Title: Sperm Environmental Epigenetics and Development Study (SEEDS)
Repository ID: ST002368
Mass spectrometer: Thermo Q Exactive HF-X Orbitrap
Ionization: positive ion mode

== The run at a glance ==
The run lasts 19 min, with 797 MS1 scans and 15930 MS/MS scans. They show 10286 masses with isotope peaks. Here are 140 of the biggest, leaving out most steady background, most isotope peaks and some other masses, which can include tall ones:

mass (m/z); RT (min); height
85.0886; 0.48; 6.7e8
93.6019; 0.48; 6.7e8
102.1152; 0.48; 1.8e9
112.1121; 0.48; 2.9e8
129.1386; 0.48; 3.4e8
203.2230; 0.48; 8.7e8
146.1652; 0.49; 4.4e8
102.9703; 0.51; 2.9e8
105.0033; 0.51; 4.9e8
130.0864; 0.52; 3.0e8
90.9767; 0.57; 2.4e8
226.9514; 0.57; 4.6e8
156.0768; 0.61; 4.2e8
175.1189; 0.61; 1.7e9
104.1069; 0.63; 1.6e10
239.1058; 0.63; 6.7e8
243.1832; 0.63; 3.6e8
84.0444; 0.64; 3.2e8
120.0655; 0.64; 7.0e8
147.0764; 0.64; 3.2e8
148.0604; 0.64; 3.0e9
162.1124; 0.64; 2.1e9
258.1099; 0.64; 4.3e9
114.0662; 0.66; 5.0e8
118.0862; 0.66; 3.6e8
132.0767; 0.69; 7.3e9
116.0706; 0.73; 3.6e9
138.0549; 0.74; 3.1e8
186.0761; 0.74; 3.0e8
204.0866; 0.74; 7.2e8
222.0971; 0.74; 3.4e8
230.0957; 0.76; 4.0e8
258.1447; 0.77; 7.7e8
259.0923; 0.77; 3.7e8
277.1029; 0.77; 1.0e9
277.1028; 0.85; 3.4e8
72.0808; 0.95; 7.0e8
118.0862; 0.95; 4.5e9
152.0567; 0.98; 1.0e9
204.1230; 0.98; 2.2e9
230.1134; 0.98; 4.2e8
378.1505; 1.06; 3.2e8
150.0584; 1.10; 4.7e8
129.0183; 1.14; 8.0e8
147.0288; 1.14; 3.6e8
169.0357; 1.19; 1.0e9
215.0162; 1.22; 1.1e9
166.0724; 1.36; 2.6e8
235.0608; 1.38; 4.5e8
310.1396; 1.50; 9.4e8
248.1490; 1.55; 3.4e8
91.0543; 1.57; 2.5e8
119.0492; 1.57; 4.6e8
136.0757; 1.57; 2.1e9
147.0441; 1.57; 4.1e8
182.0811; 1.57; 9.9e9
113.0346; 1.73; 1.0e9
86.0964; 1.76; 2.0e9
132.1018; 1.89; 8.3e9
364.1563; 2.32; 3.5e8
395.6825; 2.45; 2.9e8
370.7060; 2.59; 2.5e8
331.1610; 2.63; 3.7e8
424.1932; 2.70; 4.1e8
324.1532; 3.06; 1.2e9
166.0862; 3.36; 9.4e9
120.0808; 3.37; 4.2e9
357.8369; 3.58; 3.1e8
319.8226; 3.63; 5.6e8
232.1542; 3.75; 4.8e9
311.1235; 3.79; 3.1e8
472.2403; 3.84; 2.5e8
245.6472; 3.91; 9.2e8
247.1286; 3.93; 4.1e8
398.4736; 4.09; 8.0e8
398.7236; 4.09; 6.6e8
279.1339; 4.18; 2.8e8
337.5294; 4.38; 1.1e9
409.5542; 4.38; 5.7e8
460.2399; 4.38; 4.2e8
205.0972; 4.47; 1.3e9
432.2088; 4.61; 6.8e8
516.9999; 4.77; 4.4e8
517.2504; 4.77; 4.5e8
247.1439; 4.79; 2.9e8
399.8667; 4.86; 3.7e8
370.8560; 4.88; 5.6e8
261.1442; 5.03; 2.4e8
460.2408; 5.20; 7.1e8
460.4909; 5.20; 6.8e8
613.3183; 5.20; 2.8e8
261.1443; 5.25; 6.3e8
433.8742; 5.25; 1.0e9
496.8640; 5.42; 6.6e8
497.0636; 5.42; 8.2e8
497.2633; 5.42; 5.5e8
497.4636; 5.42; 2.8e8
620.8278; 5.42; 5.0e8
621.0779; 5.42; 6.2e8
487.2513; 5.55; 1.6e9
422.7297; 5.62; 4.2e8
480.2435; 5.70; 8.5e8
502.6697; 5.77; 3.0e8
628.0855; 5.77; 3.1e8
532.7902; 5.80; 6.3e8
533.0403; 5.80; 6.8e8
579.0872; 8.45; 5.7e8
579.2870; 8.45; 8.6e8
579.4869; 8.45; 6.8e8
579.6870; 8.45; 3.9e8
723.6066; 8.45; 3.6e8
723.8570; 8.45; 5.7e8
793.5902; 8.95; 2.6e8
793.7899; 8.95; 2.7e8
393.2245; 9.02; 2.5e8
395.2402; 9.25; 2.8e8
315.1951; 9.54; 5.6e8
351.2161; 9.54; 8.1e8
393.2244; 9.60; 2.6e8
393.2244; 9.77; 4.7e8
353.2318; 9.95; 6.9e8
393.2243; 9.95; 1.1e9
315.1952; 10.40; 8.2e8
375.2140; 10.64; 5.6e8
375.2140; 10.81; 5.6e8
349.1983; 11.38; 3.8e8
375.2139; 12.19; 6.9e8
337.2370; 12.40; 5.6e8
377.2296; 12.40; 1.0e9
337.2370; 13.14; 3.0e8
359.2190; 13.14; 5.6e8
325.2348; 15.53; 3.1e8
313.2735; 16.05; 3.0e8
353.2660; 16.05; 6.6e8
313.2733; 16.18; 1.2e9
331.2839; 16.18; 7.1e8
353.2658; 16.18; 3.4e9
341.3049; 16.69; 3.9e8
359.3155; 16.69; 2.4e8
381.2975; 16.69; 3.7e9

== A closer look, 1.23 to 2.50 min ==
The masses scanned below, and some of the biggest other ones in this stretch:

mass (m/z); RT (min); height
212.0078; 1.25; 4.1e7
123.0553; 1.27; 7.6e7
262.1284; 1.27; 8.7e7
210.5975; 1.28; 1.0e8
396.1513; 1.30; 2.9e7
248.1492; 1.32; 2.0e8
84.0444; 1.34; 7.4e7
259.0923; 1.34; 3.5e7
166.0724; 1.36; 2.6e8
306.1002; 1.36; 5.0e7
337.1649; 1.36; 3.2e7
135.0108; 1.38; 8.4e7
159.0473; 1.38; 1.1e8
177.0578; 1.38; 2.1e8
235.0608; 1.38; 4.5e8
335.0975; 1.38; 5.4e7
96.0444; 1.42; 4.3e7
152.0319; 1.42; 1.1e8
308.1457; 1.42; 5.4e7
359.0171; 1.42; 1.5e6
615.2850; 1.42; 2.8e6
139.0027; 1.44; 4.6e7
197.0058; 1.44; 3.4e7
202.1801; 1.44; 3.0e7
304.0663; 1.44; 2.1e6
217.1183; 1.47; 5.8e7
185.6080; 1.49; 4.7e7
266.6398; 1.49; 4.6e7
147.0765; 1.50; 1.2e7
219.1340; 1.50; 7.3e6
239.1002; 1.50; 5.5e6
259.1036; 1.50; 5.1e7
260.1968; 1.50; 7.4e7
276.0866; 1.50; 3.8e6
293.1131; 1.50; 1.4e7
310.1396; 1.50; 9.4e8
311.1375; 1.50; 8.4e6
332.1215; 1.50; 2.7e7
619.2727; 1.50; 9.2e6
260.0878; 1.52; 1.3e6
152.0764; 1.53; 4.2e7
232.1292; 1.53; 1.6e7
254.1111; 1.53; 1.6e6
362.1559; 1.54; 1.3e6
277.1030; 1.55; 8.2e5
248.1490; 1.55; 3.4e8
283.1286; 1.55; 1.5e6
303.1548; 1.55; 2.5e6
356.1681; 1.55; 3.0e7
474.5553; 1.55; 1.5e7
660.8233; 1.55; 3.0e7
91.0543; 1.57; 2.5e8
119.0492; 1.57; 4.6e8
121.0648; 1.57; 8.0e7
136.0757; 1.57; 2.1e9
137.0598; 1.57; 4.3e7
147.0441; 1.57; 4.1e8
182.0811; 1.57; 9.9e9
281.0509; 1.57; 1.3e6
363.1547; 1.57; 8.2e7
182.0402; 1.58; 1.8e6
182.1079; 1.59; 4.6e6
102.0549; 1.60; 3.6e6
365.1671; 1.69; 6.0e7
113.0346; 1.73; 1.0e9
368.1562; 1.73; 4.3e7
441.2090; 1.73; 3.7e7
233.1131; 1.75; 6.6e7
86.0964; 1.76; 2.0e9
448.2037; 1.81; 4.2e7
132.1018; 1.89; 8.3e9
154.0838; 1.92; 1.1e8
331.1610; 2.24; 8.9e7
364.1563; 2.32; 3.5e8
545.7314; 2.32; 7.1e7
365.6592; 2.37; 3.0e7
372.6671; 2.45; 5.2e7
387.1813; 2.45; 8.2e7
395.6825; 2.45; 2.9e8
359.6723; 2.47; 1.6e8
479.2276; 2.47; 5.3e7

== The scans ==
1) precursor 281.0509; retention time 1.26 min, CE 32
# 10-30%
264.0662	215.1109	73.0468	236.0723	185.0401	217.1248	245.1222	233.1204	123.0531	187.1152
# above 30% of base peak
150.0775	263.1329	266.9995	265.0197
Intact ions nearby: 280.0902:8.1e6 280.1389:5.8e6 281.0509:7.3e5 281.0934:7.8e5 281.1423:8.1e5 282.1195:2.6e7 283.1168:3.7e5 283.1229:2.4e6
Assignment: Likely siloxane background ion. A better scan would help confirm this. Confidence 0.93. The spectrum may be mixed.

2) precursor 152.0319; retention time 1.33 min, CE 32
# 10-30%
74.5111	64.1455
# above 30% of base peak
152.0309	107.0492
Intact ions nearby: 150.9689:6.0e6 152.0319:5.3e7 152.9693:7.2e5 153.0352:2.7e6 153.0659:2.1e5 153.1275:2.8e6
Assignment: Tentative composition C5H7NNaO3+. This ion alone may not settle the call.

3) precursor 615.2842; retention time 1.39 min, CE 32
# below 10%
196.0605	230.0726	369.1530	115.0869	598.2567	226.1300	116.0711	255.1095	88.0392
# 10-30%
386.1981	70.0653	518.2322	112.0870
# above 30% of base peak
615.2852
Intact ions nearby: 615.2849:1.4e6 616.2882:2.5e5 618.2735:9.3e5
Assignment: Ion C23H39N10O10+, likely [M+H]+ of C23H38N10O10; structure open. Confidence 1.00.
Candidates for C23H38N10O10 [M+H]+, with the chance of each:
  NCC(=O)NC(CCCN=C(N)N)C(=O)NCC(=O)NC(CC(=O)O)C(=O)NC(CC(N)=O)C(=O)N1CCCC1C(=O)O 0.14
  N=C(N)NCCCC(NC(=O)C(N)CC(N)=O)C(=O)NC(CC(=O)O)C(=O)NC(CC(N)=O)C(=O)N1CCCC1C(=O)O (in silico) 0.13
  none of these 0.73
Annotated peaks:
  70.0653: C4H8N+
  88.0392: C3H6NO2+
  112.0870: C5H10N3+
  115.0869: C5H11N2O+
  116.0711: C5H10NO2+
  196.0605: C9H10NO4+
  226.1300: C9H16N5O2+
  518.2322: C18H32N9O9+ (loss of C5H7NO)
  598.2567: C23H36N9O10+ (loss of NH3)
  615.2852: precursor

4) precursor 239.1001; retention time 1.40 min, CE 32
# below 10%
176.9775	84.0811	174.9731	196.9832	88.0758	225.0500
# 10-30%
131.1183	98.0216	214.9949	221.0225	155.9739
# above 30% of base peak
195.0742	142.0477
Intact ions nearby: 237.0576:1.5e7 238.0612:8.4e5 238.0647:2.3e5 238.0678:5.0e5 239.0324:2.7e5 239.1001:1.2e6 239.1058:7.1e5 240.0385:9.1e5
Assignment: Small ions: 131.1183 C6H15N2O+, 84.0811 C5H10N+. Candidate ion formulas, none certain: C9H16N2NaO4+ 0.28.

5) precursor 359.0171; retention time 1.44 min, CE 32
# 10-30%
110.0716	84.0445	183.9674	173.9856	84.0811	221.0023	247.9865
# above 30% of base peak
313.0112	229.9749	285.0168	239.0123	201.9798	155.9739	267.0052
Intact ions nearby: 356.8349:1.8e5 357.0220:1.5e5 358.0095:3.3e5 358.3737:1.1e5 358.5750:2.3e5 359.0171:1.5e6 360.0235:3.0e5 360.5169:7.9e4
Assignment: Likely iron adduct ion: FeC11H15N2O8+. Confidence 0.64.

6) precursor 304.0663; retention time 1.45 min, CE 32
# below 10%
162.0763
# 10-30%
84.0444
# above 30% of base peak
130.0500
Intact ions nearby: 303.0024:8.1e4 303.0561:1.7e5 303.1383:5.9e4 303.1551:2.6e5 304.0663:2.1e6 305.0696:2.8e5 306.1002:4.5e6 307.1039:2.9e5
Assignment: Tentative composition C11H14NO9+. Confidence 0.83.
Annotated peaks:
  84.0444: C4H6NO+
  130.0500: C5H8NO3+ (loss of C6H6O6)

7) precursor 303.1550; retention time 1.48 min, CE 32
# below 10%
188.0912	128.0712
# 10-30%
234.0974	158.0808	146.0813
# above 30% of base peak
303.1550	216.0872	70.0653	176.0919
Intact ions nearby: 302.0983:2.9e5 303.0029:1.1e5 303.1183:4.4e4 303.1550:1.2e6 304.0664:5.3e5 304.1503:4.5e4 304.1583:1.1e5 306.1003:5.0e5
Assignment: A weak lead: CAR 4:1;O2, C11H19NO6, [M+CH3CN+H]+. This ion alone may not settle the call. Confidence 0.52.
Annotated peaks:
  70.0653: C4H8N+
  128.0712: C6H10NO2+ (loss of C7H13NO4)
  146.0813: C6H12NO3+ (loss of C7H11NO3)
  158.0808: C7H12NO3+ (loss of C6H11NO3)
  176.0919: C7H14NO4+ (loss of C6H9NO2)
  188.0912: C8H14NO4+ (loss of C5H9NO2)
  216.0872: C9H14NO5+ (loss of C4H9NO)
  234.0974: C9H16NO6+ (loss of C4H7N)
  303.1550: precursor

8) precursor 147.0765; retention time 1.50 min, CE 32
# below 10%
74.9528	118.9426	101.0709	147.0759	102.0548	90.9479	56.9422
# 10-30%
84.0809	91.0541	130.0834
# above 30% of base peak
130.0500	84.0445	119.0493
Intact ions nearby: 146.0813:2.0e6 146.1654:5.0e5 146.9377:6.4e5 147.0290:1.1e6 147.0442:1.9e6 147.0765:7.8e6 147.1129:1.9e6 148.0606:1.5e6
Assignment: [M+H]+ of C5H10N2O3; a weak lead is Glutamine, NC(=O)CCC(N)C(=O)O or something close to it. Confidence 0.68. Class: Carboxylic acids and derivatives.
Candidates for C5H10N2O3 [M+H]+, with the chance of each:
  Glutamine, NC(=O)CCC(N)C(=O)O 0.45
  none of these 0.55
Annotated peaks:
  84.0445: C4H6NO+ (loss of CH5NO2)
  101.0709: C4H9N2O+ (loss of CH2O2)
  102.0548: C4H8NO2+ (loss of CH3NO)
  130.0500: C5H8NO3+ (loss of NH3)
  147.0759: precursor

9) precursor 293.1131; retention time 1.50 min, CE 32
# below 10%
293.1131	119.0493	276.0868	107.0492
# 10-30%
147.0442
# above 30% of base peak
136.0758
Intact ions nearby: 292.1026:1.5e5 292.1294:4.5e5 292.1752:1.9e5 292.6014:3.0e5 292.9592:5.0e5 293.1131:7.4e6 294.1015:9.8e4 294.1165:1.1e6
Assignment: Ion C14H17N2O5+, likely [M+H]+ of C14H16N2O5; structure open. Confidence 0.75.
Candidates, with the chance of each:
  NC(Cc1ccc(O)cc1)C(=O)N1C(=O)CCC1C(=O)O as [M+H]+ (in silico) 0.14
  tyrosylglutamic acid, NC(Cc1ccc(O)cc1)C(=O)NC(CCC(=O)O)C(=O)O as [M+H-H2O]+ 0.12
  none of these 0.74
Annotated peaks:
  107.0492: C7H7O+ (loss of C7H10N2O4)
  119.0493: C8H7O+ (loss of C6H10N2O4)
  136.0758: C8H10NO+ (loss of C6H7NO4)
  147.0442: C9H7O2+ (loss of C5H10N2O3)
  276.0868: C14H14NO5+ (loss of NH3)
  293.1131: precursor

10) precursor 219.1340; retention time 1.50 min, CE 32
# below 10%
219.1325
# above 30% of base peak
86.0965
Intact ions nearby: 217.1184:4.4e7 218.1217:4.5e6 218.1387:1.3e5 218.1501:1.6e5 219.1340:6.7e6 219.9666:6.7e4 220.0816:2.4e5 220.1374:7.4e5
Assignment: Ion C9H19N2O4+, likely [M+H]+ of C9H18N2O4; structure open. Confidence 1.00.
Candidates for C9H18N2O4 [M+H]+, with the chance of each:
  isoleucylserine, CCC(C)C(N)C(=O)NC(CO)C(=O)O 0.24
  none of these 0.76
Annotated peaks:
  86.0965: C5H12N+ (loss of C4H7NO4)
  219.1325: precursor

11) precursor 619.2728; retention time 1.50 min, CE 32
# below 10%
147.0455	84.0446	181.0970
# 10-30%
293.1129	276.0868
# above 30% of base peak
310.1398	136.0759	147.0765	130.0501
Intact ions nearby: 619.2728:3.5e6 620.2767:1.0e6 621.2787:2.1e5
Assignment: The ion is C28H39N6O10+. Confidence 1.00. Class: Carboxylic acids and derivatives.
Annotated peaks:
  84.0446: C4H6NO+
  130.0501: C5H8NO3+
  136.0759: C8H10NO+
  147.0765: C5H11N2O3+
  181.0970: C9H13N2O2+
  276.0868: C14H14NO5+
  293.1129: C14H17N2O5+
  310.1398: C14H20N3O5+

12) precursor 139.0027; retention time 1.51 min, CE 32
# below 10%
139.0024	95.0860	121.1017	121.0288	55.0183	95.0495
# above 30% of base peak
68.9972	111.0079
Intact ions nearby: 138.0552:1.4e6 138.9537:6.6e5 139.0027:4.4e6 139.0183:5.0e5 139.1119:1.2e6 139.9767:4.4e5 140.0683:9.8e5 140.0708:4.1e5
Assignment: The ion is C6H3O4+. A better scan would help confirm this. Confidence 0.92.
Annotated peaks:
  55.0183: C3H3O+ (loss of C3O3)
  68.9972: C3HO2+ (loss of C3H2O2)
  111.0079: C5H3O3+ (loss of CO)
  139.0024: precursor

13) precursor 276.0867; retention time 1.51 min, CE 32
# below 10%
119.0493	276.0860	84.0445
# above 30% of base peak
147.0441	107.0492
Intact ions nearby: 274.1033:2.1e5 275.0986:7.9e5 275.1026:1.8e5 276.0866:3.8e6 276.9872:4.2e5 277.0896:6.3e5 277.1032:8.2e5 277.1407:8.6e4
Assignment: Elutes with scan 9, and the two masses fit one molecule, C14H16N2O5, as [M+H]+ there and [M+H-NH3]+ here. The ion is then C14H14NO5+.
Candidates for C14H15NO6 [M+H-H2O]+, with the chance of each:
  O=C(O)CCC(NC(=O)C=Cc1ccc(O)cc1)C(=O)O 0.11
  O=C(O)C1CCC(=O)N1C(Cc1ccc(O)cc1)C(=O)O (in silico) 0.03
  none of these 0.86
Annotated peaks:
  84.0445: C4H6NO+ (loss of C10H8O4)
  107.0492: C7H7O+ (loss of C7H7NO4)
  119.0493: C8H7O+ (loss of C6H7NO4)
  147.0441: C9H7O2+ (loss of C5H7NO3)
  276.0860: precursor

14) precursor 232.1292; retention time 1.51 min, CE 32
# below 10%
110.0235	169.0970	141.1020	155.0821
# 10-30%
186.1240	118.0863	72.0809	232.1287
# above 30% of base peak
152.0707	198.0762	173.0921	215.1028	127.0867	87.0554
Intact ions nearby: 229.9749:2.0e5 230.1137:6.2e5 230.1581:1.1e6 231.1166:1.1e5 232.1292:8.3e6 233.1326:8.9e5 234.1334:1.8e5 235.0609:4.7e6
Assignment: Ion C9H18N3O4+, likely [M+H]+ of C9H17N3O4; structure open. Confidence 0.98. Class: Carboxylic acids and derivatives.
Candidates for C9H17N3O4 [M+H]+, with the chance of each:
  Asn-Val, CC(C)C(NC(=O)C(N)CC(N)=O)C(=O)O 0.32
  none of these 0.68
Annotated peaks:
  72.0809: C4H10N+ (loss of C5H8N2O4)
  87.0554: C3H7N2O+ (loss of C6H11NO3)
  110.0235: C5H4NO2+
  118.0863: C5H12NO2+ (loss of C4H6N2O2)
  127.0867: C6H11N2O+ (loss of C3H7NO3)
  141.1020: C7H13N2O+ (loss of C2H5NO3)
  152.0707: C8H10NO2+
  155.0821: C7H11N2O2+ (loss of C2H7NO2)
  169.0970: C8H13N2O2+ (loss of CH5NO2)
  173.0921: C7H13N2O3+ (loss of C2H5NO)
  186.1240: C8H16N3O2+ (loss of CH2O2)
  215.1028: C9H15N2O4+ (loss of NH3)
  232.1287: precursor

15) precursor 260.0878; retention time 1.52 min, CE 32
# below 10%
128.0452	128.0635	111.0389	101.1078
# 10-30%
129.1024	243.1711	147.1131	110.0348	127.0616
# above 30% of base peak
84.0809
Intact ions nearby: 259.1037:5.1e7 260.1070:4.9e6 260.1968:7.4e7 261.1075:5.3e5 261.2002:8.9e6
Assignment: Ion C9H14N3O6+, likely [M+H]+ of C9H13N3O6; structure open. Confidence 0.99.
Candidates for C9H13N3O6 [M+H]+, with the chance of each:
  Nc1c(C(=O)O)ncn1C1OC(CO)C(O)C1O 0.32
  none of these 0.68
Annotated peaks:
  84.0809: C5H10N+ (loss of C4H4N2O6)
  110.0348: C4H4N3O+ (loss of C5H10O5)
  128.0452: C4H6N3O2+ (loss of C5H8O4)
  129.1024: C6H13N2O+ (loss of C3HNO5)

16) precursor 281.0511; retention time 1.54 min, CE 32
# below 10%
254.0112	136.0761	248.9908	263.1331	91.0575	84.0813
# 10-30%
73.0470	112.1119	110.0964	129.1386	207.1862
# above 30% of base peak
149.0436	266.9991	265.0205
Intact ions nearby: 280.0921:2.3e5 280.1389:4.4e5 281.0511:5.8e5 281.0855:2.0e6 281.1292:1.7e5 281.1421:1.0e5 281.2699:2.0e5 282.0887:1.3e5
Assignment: Likely siloxane background ion. Confidence 0.95. The spectrum may be mixed.

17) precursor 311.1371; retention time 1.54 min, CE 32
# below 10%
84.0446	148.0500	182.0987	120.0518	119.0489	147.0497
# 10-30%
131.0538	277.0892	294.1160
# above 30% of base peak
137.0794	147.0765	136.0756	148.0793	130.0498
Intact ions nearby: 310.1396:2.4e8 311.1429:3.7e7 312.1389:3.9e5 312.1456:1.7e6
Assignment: Small ions: 147.0765 C5H11N2O3+, 136.0756 C8H10NO+, 130.0498 C5H8NO3+, 84.0446 C4H6NO+. Possible markers: 136.0756 (tyrosine immonium). The spectrum may be mixed.

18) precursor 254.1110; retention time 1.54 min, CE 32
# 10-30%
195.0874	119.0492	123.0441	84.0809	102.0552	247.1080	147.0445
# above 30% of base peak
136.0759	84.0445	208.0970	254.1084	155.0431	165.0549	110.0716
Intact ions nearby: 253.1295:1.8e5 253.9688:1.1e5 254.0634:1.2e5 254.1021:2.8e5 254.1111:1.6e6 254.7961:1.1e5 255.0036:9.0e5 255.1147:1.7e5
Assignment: Elutes with scan 14, and the two masses fit one molecule, C9H17N3O4, as [M+H]+ there and [M+Na]+ here. Without that clue: Small ions: 110.0716 C5H8N3+, 102.0552 C4H8NO2+, 84.0809 C5H10N+, 84.0445 C4H6NO+. Possible markers: 110.0716 (histidine immonium), 84.0809 (lysine or pipecolate immonium), 84.0445 (glutamate or glutamine fragment).

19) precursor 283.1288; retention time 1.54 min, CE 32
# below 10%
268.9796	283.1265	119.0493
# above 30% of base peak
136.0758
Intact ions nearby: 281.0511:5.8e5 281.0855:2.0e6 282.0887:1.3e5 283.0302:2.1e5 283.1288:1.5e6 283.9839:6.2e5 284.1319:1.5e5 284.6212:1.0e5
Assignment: Ion C13H19N2O5+, likely [M+H]+ of C13H18N2O5; structure open. Confidence 0.99.
Candidates for C13H18N2O5 [M+H]+, with the chance of each:
  tyrosylthreonine, CC(O)C(NC(=O)C(N)Cc1ccc(O)cc1)C(=O)O 0.48
  none of these 0.52
Annotated peaks:
  119.0493: C8H7O+ (loss of C5H12N2O4)
  136.0758: C8H10NO+ (loss of C5H9NO4)
  283.1265: precursor

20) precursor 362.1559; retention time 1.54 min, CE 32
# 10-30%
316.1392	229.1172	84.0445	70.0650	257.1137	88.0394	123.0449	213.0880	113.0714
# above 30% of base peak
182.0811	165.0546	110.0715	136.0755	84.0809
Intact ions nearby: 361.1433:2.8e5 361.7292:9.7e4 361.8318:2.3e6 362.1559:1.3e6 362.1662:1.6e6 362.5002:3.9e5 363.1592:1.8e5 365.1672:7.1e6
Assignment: Tentative composition C14H24N3O8+. A better scan would help confirm this. Confidence 0.88. The spectrum may be mixed.
Candidates for C14H23N3O8 [M+H]+, with the chance of each:
  CCC(NC(C)=O)C(=O)NC(CCC(=O)O)C(=O)NC(CO)C(=O)O (in silico) 0.04
  CC(=O)NC(C)(C)C(=O)NC(CCC(=O)O)C(=O)NC(CO)C(=O)O (in silico) 0.03
  CC1(N(CC(=O)O)CC(=O)O)CN(CC(=O)O)CCN(CC(=O)O)C1 0.03
  none of these 0.90
Annotated peaks:
  70.0650: C4H8N+
  84.0445: C4H6NO+
  84.0809: C5H10N+
  88.0394: C3H6NO2+
  110.0715: C5H8N3+
  113.0714: C5H9N2O+
  123.0449: C7H7O2+
  136.0755: C8H10NO+
  165.0546: C9H9O3+ (loss of C5H15N3O5)
  182.0811: C9H12NO3+ (loss of C5H12N2O5)
  213.0880: C9H13N2O4+ (loss of C5H11NO4)
  257.1137: C11H17N2O5+ (loss of C3H7NO3)

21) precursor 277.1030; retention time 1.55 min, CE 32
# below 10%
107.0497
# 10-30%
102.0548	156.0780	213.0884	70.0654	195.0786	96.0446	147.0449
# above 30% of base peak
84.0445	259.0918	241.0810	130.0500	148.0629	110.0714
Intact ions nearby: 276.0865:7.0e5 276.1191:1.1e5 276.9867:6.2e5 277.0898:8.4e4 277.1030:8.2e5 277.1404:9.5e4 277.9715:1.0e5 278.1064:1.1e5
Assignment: [M+H]+ of C10H16N2O7; a weak lead is Glu-glu, NC(CCC(=O)O)C(=O)NC(CCC(=O)O)C(=O)O or something close to it. Confidence 0.62. Class: Carboxylic acids and derivatives. The spectrum may be mixed.
Annotated peaks:
  70.0654: C4H8N+
  84.0445: C4H6NO+ (loss of C6H11NO6)
  96.0446: C5H6NO+ (loss of C5H11NO6)
  102.0548: C4H8NO2+ (loss of C6H9NO5)
  107.0497: C7H7O+ (loss of C3H10N2O6)
  130.0500: C5H8NO3+ (loss of C5H9NO4)
  147.0449: C9H7O2+
  148.0629: C8H8N2O+•
  259.0918: C10H15N2O6+ (loss of H2O)

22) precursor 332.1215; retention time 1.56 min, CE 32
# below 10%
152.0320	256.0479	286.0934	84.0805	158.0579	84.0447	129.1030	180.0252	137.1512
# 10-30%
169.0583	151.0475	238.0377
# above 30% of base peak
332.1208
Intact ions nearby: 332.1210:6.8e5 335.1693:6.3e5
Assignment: [M+Na]+ of C14H19N3O5; a weak lead is tyrosylglutamine, NC(=O)CCC(NC(=O)C(N)Cc1ccc(O)cc1)C(=O)O or something close to it. Confidence 0.66.
Annotated peaks:
  84.0447: C4H6NO+
  84.0805: C5H10N+
  129.1030: C6H13N2O+
  151.0475: C5H8N2NaO2+ (loss of C9H11NO3)
  152.0320: C5H7NNaO3+ (loss of C9H12N2O2)
  158.0579: C8H9NNaO+ (loss of C6H10N2O4)
  169.0583: C5H10N2NaO3+ (loss of C9H9NO2)
  286.0934: C13H15N2NaO4+•
  332.1208: precursor

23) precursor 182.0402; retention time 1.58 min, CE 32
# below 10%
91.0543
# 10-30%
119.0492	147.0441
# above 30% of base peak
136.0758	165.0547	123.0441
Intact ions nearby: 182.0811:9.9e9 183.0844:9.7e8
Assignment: Small ions: 123.0441 C7H7O2+, 91.0543 C7H7+. The spectrum may be mixed.

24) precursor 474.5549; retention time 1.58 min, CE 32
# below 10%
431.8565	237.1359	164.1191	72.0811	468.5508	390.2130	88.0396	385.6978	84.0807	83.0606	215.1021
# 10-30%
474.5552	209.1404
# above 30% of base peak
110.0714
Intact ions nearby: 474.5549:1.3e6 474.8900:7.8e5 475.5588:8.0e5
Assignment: Small ions: 110.0714 C5H8N3+, 72.0811 C4H10N+. Possible markers: 110.0714 (histidine immonium).

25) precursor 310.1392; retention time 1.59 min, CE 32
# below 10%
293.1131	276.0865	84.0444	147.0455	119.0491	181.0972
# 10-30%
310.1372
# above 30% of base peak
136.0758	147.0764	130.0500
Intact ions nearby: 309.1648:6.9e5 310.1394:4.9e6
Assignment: Elutes with scan 22, and the two masses fit one molecule, C14H19N3O5, as [M+Na]+ there and [M+H]+ here. Likely tyrosylglutamine, NC(=O)CCC(NC(=O)C(N)Cc1ccc(O)cc1)C(=O)O or a close isomer (C14H19N3O5, [M+H]+). Confidence 0.77. Class: Carboxylic acids and derivatives.
Annotated peaks:
  84.0444: C4H6NO+
  119.0491: C8H7O+ (loss of C6H13N3O4)
  130.0500: C5H8NO3+ (loss of C9H12N2O2)
  136.0758: C8H10NO+ (loss of C6H10N2O4)
  147.0764: C5H11N2O3+ (loss of C9H9NO2)
  181.0972: C9H13N2O2+ (loss of C5H7NO3)
  293.1131: C14H17N2O5+ (loss of NH3)
  310.1372: precursor

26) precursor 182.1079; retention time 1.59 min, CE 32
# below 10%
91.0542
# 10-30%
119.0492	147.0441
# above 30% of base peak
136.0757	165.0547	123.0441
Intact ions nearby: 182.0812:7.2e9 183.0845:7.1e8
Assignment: Not annotated. The spectrum may be mixed.

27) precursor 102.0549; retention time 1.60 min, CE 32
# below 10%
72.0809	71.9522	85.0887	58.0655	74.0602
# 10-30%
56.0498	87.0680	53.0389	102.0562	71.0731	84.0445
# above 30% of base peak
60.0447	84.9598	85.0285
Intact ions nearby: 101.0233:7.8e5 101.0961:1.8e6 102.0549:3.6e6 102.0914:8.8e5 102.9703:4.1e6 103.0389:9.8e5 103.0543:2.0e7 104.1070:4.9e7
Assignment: The ion is C4H8NO2+. Possibly formed in the source. Confidence 1.00.
Annotated peaks:
  56.0498: C3H6N+ (loss of CH2O2)
  58.0655: C3H8N+ (loss of CO2)
  60.0447: C2H6NO+ (loss of C2H2O)
  74.0602: C3H8NO+ (loss of CO)
  84.0445: C4H6NO+ (loss of H2O)
  85.0285: C4H5O2+ (loss of NH3)
  102.0562: precursor

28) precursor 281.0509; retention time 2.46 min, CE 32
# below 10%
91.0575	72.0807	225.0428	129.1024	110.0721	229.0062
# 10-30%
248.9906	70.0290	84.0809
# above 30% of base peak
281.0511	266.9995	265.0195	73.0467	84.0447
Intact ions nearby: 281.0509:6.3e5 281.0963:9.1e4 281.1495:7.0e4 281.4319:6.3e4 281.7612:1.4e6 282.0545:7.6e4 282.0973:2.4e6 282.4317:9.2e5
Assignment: Likely siloxane background ion. Confidence 0.95. The spectrum may be mixed.

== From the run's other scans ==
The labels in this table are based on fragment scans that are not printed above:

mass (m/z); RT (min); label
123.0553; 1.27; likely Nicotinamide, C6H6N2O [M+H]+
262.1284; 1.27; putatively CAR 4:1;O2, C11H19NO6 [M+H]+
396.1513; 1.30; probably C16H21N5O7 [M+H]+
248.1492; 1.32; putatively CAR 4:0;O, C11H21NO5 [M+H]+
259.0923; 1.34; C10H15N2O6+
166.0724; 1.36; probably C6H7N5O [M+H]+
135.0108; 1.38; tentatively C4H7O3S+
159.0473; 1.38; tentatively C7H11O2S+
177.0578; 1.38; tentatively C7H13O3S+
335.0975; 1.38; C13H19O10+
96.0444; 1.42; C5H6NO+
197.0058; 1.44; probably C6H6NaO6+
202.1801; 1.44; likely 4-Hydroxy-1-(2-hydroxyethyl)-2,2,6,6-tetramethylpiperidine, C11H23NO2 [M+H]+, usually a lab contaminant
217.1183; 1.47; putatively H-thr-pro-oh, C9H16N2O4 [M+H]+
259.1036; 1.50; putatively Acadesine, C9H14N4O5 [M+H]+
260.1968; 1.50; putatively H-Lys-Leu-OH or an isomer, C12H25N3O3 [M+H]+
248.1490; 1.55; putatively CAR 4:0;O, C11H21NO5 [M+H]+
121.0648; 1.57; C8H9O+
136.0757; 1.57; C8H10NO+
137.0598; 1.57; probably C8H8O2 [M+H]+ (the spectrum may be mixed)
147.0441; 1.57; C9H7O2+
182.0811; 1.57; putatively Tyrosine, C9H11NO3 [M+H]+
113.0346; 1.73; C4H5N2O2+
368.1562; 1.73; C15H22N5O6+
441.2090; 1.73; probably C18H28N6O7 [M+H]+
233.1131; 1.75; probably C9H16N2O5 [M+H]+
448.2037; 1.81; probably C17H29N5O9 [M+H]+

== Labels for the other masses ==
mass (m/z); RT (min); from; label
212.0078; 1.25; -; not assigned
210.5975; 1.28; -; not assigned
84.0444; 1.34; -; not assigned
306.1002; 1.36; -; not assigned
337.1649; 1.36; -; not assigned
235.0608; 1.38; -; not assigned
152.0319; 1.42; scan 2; tentatively C5H7NNaO3+
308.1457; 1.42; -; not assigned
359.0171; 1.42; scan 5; probably an iron adduct ion
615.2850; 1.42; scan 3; probably C23H38N10O10 [M+H]+
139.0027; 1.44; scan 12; probably C6H3O4+
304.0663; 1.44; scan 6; tentatively C11H14NO9+
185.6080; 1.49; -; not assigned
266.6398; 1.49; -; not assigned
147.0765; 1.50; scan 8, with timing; tentatively Glutamine or an isomer, C5H10N2O3 [M+H]+, though it may just be an in-source fragment of the molecule that gives 310.1396 (likely tyrosylglutamine or an isomer)
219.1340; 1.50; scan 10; probably C9H18N2O4 [M+H]+
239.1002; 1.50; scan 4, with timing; probably [M+Na]+ of the molecule that gives 217.1183 (putatively H-thr-pro-oh)
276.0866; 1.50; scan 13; C14H14NO5+
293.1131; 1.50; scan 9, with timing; probably [M+H-NH3]+ of the molecule that gives 310.1396 (likely tyrosylglutamine or an isomer)
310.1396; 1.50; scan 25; likely tyrosylglutamine or an isomer, C14H19N3O5 [M+H]+
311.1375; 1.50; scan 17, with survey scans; probably an isotope peak of 310.1396
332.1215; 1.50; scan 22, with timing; probably [M+Na]+ of the molecule that gives 310.1396 (likely tyrosylglutamine or an isomer)
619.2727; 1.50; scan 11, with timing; probably [2M+H]+ of the molecule that gives 310.1396 (likely tyrosylglutamine or an isomer)
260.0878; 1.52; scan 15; probably C9H13N3O6 [M+H]+
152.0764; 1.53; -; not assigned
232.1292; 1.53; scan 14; probably C9H17N3O4 [M+H]+
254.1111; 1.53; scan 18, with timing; probably [M+Na]+ of the molecule that gives 232.1292 (C9H17N3O4)
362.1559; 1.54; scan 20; tentatively C14H24N3O8+ (the spectrum may be mixed)
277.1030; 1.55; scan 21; tentatively Glu-glu or an isomer, C10H16N2O7 [M+H]+ (the spectrum may be mixed)
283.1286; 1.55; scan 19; probably C13H18N2O5 [M+H]+
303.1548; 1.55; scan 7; tentatively CAR 4:1;O2, C11H19NO6 [M+CH3CN+H]+
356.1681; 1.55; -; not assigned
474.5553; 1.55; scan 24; not assigned
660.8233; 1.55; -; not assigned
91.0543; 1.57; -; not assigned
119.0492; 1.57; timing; probably [M+H-H2O]+ of the molecule that gives 137.0598 (C8H8O2)
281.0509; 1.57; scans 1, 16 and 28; probably a siloxane background ion
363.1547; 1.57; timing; probably [2M+H]+ of the molecule that gives 182.0811 (putatively Tyrosine)
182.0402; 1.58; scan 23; not assigned
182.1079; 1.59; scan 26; not assigned
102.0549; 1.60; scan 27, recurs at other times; C4H8NO2+ (perhaps background, or a peak's tail)
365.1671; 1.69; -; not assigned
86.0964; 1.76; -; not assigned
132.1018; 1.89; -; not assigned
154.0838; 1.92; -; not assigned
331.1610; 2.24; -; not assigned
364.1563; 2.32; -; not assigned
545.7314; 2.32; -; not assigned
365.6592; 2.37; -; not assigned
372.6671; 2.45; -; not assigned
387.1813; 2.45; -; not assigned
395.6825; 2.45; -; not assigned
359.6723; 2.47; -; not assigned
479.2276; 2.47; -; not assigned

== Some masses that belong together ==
- At 1.47 min, 2 masses probably come from one molecule, putatively H-thr-pro-oh (C9H16N2O4): 217.1183 [M+H]+ and 239.1002 [M+Na]+.
- At 1.50 min, 4 masses probably come from one molecule, likely tyrosylglutamine or an isomer (C14H19N3O5): 310.1396 [M+H]+, 332.1215 [M+Na]+, 619.2727 [2M+H]+ and 293.1131 [M+H-NH3]+.
- At 1.53 min, 2 masses probably come from one molecule, C9H17N3O4: 232.1292 [M+H]+ and 254.1111 [M+Na]+.
- At 1.57 min, 2 masses probably come from one molecule, putatively Tyrosine (C9H11NO3): 182.0811 [M+H]+ and 363.1547 [2M+H]+.
- At 1.57 min, 2 masses probably come from one molecule, C8H8O2: 137.0598 [M+H]+ and 119.0492 [M+H-H2O]+.